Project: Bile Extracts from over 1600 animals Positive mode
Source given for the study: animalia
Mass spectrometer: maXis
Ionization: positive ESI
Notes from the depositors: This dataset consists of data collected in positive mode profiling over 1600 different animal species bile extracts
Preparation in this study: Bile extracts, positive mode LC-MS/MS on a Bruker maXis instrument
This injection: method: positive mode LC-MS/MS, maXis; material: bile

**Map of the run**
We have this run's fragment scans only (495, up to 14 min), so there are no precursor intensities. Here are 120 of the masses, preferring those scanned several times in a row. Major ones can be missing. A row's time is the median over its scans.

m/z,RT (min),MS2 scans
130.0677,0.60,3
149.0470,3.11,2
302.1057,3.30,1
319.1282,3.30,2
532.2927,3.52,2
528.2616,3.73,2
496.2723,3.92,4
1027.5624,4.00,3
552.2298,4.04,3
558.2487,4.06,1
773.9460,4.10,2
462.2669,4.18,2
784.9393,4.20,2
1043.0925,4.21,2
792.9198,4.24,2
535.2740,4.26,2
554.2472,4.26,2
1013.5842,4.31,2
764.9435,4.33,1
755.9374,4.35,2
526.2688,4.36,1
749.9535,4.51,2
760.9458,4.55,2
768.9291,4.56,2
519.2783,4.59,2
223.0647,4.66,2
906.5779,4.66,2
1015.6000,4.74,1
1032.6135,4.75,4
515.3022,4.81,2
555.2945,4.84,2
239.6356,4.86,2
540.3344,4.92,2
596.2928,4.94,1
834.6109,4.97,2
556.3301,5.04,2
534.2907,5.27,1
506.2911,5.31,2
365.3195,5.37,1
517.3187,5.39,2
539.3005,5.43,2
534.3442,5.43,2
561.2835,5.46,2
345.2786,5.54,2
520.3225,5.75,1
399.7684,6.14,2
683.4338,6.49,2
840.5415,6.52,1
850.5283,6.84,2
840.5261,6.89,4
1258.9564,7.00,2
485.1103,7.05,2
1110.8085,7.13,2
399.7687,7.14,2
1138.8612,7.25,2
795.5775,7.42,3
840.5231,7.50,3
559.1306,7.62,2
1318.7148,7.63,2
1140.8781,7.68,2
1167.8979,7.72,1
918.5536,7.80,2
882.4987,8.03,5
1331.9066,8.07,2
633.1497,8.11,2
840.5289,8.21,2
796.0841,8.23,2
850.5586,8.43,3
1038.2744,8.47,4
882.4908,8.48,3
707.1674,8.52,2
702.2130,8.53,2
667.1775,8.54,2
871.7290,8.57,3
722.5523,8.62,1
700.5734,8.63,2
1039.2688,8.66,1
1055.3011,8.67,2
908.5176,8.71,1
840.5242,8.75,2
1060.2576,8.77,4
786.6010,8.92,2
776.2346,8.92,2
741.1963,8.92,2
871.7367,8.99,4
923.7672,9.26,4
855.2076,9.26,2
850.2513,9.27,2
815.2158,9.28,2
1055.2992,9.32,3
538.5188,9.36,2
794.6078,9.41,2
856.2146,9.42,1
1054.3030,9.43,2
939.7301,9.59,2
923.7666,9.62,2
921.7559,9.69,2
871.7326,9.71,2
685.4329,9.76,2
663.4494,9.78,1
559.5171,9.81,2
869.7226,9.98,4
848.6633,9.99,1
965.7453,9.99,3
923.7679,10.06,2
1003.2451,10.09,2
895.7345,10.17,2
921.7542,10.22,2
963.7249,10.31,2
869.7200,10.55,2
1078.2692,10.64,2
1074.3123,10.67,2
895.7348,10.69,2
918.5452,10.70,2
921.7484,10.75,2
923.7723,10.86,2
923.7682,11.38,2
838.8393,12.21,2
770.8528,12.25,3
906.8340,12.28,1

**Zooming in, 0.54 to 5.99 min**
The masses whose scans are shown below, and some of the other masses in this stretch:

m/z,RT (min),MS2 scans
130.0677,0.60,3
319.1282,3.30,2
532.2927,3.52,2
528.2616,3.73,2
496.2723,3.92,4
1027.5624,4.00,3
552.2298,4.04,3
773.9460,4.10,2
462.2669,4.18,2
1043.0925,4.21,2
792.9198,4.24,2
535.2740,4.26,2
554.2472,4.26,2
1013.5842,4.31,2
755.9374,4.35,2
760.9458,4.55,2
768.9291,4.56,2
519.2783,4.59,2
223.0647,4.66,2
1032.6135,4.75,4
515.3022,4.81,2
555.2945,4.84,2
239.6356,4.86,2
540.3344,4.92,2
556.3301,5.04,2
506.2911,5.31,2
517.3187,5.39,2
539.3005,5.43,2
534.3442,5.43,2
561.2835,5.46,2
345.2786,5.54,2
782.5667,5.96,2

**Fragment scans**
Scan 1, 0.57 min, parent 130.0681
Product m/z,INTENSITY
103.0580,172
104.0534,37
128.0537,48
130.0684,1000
Ion C6H12NS+, likely [M+H]+ of C6H11NS; structure open. This scan alone may not settle the call.
Annotated peaks:
  103.0580 = C5H11S+ (loss of HCN)
  104.0534 = C4H10NS+ (loss of C2H2)
  130.0684 = C6H12NS+ (precursor)

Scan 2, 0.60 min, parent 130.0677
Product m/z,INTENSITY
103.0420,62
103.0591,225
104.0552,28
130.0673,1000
Best ion formula, uncertain: C6H12NS+. This scan alone may not settle the call.

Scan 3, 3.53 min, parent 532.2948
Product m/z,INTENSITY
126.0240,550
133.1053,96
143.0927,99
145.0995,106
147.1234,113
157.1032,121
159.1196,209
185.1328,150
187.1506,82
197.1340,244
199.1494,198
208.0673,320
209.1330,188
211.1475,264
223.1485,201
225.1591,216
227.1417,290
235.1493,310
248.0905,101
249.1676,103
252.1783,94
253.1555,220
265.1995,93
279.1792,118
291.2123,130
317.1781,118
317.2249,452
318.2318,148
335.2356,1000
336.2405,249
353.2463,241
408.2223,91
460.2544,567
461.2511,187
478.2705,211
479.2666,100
Ion C26H46NO8S+, likely [M+H]+ of C26H45NO8S; structure open. Class: Steroids and steroid derivatives. This scan alone may not settle the call.
Annotated peaks:
  133.1053 = C7H17S+
  159.1196 = C9H19S+
  185.1328 = C14H17+
  187.1506 = C11H23S+
  209.1330 = C16H17+
  211.1475 = C16H19+
  223.1485 = C17H19+
  227.1417 = C16H19O+
  248.0905 = C13H14NO4+
  249.1676 = C16H25S+
  252.1783 = C15H26NS+
  279.1792 = C13H27O6+
  291.2123 = C19H31S+
  317.1781 = C16H29O4S+
  317.2249 = C24H29+
  318.2318 = C24H30+•
  335.2356 = C24H31O+
  353.2463 = C24H33O2+
  479.2666 = C23H43O8S+ (loss of C3H3N)
Chance of each structure for C26H45NO8S [M+H]+:
  CC(CC(O)C(=O)NCCS(=O)(=O)O)C1CC(O)C2C3C(O)CC4CC(O)CCC4(C)C3CCC12C (8%)
  CC(CC(O)C(=O)NCCS(=O)(=O)O)C1CCC2C3C(O)C(O)C4CC(O)CCC4(C)C3CCC12C (in silico) (7%)
  not listed (85%)

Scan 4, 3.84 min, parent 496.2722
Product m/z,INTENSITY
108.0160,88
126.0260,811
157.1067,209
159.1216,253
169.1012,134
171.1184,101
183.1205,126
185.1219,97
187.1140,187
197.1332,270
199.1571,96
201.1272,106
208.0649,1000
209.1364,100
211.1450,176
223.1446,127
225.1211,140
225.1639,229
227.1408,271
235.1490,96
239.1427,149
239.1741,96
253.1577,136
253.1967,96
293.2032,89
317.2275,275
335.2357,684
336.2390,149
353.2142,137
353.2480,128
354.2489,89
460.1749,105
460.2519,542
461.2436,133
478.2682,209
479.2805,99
Ion C26H42NO6S+, likely [M+H]+ of C26H41NO6S; structure open.

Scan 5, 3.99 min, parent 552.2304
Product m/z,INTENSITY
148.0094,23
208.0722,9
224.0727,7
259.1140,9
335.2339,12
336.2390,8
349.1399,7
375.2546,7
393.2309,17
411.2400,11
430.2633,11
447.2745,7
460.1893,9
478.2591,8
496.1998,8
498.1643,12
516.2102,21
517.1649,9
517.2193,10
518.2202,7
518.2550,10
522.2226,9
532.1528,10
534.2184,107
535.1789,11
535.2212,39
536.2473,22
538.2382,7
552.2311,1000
Neutral losses: H2O to 534.2184, 2 H2O to 516.2102. Formula: undetermined. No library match.

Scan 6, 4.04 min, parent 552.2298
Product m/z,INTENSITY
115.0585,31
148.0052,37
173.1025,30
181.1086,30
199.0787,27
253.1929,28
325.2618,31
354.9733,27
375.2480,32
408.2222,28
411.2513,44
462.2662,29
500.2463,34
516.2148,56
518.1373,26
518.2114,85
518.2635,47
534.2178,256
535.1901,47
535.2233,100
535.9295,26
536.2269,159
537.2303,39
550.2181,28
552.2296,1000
Neutral losses: H2O to 534.2178. Low-mass fragments fit 173.1025 C6H13N4O2+. Formula: undetermined. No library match.

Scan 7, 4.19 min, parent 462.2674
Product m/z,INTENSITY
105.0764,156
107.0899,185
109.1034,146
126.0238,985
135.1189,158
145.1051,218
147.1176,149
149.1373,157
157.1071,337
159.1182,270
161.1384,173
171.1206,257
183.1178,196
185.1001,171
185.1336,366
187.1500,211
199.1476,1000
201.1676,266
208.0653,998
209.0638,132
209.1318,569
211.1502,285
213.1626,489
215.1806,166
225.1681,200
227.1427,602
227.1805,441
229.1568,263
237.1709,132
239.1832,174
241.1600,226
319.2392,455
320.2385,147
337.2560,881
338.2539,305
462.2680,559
Best ion formula, uncertain: C26H40NO4S+.

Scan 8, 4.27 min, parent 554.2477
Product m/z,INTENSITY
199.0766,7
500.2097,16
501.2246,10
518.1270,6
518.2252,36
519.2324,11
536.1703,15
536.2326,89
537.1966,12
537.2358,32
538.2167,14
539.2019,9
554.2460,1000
Best ion formula, uncertain: C29H36N3O8+. This scan alone may not settle the call.

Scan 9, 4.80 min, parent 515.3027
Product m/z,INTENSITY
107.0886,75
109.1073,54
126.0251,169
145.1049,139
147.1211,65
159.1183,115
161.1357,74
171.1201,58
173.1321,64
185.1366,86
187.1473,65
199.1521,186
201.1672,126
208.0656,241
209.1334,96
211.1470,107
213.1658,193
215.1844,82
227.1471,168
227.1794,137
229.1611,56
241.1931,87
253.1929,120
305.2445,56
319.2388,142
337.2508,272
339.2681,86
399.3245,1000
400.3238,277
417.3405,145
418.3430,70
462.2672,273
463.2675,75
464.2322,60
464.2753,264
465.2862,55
Ion formula C27H47O7S+; adduct and structure open. This scan alone may not settle the call. Much of the strong signal is not assigned to this ion.

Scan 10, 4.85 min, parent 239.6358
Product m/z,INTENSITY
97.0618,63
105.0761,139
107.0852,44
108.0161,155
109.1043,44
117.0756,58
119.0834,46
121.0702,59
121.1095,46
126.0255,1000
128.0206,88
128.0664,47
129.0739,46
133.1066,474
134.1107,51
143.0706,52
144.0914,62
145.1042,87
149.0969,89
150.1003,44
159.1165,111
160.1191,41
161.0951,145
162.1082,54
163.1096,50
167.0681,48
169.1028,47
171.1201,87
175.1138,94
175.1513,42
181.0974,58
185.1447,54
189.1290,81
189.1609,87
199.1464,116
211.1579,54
Formula: undetermined. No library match.

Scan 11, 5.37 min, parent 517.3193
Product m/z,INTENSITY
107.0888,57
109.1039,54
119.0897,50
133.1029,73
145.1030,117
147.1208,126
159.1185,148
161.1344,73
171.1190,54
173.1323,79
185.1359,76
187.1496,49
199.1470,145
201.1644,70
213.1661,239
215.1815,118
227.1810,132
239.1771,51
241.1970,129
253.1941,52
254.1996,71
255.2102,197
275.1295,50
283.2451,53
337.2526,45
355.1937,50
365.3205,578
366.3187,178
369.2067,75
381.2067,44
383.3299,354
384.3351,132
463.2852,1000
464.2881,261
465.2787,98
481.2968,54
Ion C27H49O7S+, likely [M+H]+ of C27H48O7S; structure open. Class: Steroids and steroid derivatives.
Annotated peaks:
  119.0897 = C6H15S+
  147.1208 = C8H19S+
  171.1190 = C10H19S+
  173.1323 = C13H17+
  185.1359 = C11H21S+
  199.1470 = C15H19+
  201.1644 = C15H21+
  213.1661 = C13H25S+
  215.1815 = C13H27S+
  227.1810 = C14H27S+
  241.1970 = C15H29S+
  253.1941 = C19H25+
  255.2102 = C19H27+
  275.1295 = C13H23O4S+
  283.2451 = C18H35S+
  337.2526 = C24H33O+
  355.1937 = C19H31O4S+
  369.2067 = C20H33O4S+
  463.2852 = C27H43O4S+ (loss of 3 H2O)
  481.2968 = C27H45O5S+ (loss of 2 H2O)
Chance of each structure for C27H48O7S [M+H]+:
  CC(CCCC(C)C1CCC2C3C(O)CC4CC(O)CCC4(C)C3CC(O)C12C)COS(=O)(=O)O (in silico) (13%)
  not listed (87%)

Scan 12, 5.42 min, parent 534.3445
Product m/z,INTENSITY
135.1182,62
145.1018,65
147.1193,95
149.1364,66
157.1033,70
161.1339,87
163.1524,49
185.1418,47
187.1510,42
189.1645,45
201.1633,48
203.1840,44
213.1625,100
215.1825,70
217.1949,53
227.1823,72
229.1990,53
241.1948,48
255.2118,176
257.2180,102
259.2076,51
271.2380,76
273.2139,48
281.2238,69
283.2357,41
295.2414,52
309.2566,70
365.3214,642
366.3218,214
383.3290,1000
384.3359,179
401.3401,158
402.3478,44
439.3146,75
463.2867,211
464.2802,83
Elutes with scan 11, and the two masses fit one molecule, C27H48O7S, as [M+H]+ there and [M+NH4]+ here. So this ion is probably C27H52NO7S+.

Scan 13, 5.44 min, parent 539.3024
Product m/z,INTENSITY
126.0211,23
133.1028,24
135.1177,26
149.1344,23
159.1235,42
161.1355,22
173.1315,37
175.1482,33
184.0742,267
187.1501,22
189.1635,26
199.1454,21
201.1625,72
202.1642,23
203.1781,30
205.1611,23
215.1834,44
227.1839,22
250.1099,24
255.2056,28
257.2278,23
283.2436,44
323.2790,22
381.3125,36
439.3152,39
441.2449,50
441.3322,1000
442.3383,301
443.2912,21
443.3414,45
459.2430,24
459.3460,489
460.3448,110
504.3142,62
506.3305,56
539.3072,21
Appears at about the same time as scan 11, and the two masses fit one molecule, C27H48O7S, as [M+H]+ there and [M+Na]+ here. So this ion is probably C27H48NaO7S+.
Annotated peaks:
  201.1625 = C15H21+
  215.1834 = C13H27S+
  283.2436 = C18H35S+
  441.3322 = C27H46NaO3+ (loss of H2O4S)
  459.3460 = C27H48NaO4+ (loss of SO3)

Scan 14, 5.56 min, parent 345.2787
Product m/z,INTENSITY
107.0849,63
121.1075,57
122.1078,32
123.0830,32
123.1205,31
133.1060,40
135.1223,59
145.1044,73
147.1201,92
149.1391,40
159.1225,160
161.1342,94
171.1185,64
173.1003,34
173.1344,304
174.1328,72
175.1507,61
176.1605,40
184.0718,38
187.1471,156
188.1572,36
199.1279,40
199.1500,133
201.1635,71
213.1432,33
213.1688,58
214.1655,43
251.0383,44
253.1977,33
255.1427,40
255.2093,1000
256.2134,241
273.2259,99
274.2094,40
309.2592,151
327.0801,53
Best ion formula, uncertain: C23H37O2+. This scan alone may not settle the call.
Annotated peaks:
  107.0849 = C8H11+
  187.1471 = C14H19+
  201.1635 = C15H21+
  255.2093 = C19H27+ (loss of C4H10O2)

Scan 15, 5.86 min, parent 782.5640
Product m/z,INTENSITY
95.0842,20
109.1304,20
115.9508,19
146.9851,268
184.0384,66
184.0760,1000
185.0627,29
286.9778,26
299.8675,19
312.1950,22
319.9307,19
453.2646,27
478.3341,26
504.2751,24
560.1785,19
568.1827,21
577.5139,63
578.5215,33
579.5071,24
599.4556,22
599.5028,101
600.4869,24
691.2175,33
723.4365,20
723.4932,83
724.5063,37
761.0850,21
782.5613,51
Ion formula C42H82NNaO8P+; adduct and structure open. Class: Glycerophospholipids.
Annotated peaks:
  184.0384 = C11H6NO2+
  184.0760 = C12H10NO+
  577.5139 = C35H70NaO4+
  723.4932 = C39H73NaO8P+ (loss of C3H9N)
  782.5613 = C42H82NNaO8P+ (precursor)

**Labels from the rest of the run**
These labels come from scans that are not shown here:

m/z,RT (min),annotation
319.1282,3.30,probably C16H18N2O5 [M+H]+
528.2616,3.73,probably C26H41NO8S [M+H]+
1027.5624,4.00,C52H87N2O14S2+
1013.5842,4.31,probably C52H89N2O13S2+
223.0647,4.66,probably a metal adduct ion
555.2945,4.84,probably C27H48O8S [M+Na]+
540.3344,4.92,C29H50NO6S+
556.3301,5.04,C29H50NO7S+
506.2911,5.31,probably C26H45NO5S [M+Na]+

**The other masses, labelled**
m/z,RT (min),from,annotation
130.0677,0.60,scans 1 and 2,probably C6H11NS [M+H]+
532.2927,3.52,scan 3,probably C26H45NO8S [M+H]+
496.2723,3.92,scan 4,probably C26H41NO6S [M+H]+
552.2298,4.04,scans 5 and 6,unknown
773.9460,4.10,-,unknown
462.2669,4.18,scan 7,tentatively C26H40NO4S+
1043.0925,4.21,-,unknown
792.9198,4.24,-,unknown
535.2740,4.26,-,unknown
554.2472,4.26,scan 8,tentatively C29H36N3O8+
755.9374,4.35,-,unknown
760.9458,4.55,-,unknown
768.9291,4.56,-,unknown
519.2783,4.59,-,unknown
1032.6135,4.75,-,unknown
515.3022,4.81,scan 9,probably C27H47O7S+ (the spectrum may be mixed)
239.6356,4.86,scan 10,unknown
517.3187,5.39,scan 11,probably C27H48O7S [M+H]+
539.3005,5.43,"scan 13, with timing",probably [M+Na]+ of the molecule that gives 517.3187 (C27H48O7S)
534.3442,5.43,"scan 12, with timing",probably [M+NH4]+ of the molecule that gives 517.3187 (C27H48O7S)
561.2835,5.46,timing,probably [M+2Na-H]+ of the molecule that gives 517.3187 (C27H48O7S)
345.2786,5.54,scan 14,tentatively C23H37O2+
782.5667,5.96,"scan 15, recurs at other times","C42H82NNaO8P+ (perhaps background, or a peak's tail)"

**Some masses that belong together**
- At 5.39 min, 4 masses probably come from one molecule, C27H48O7S: 517.3187 [M+H]+, 539.3005 [M+Na]+, 534.3442 [M+NH4]+ and 561.2835 [M+2Na-H]+.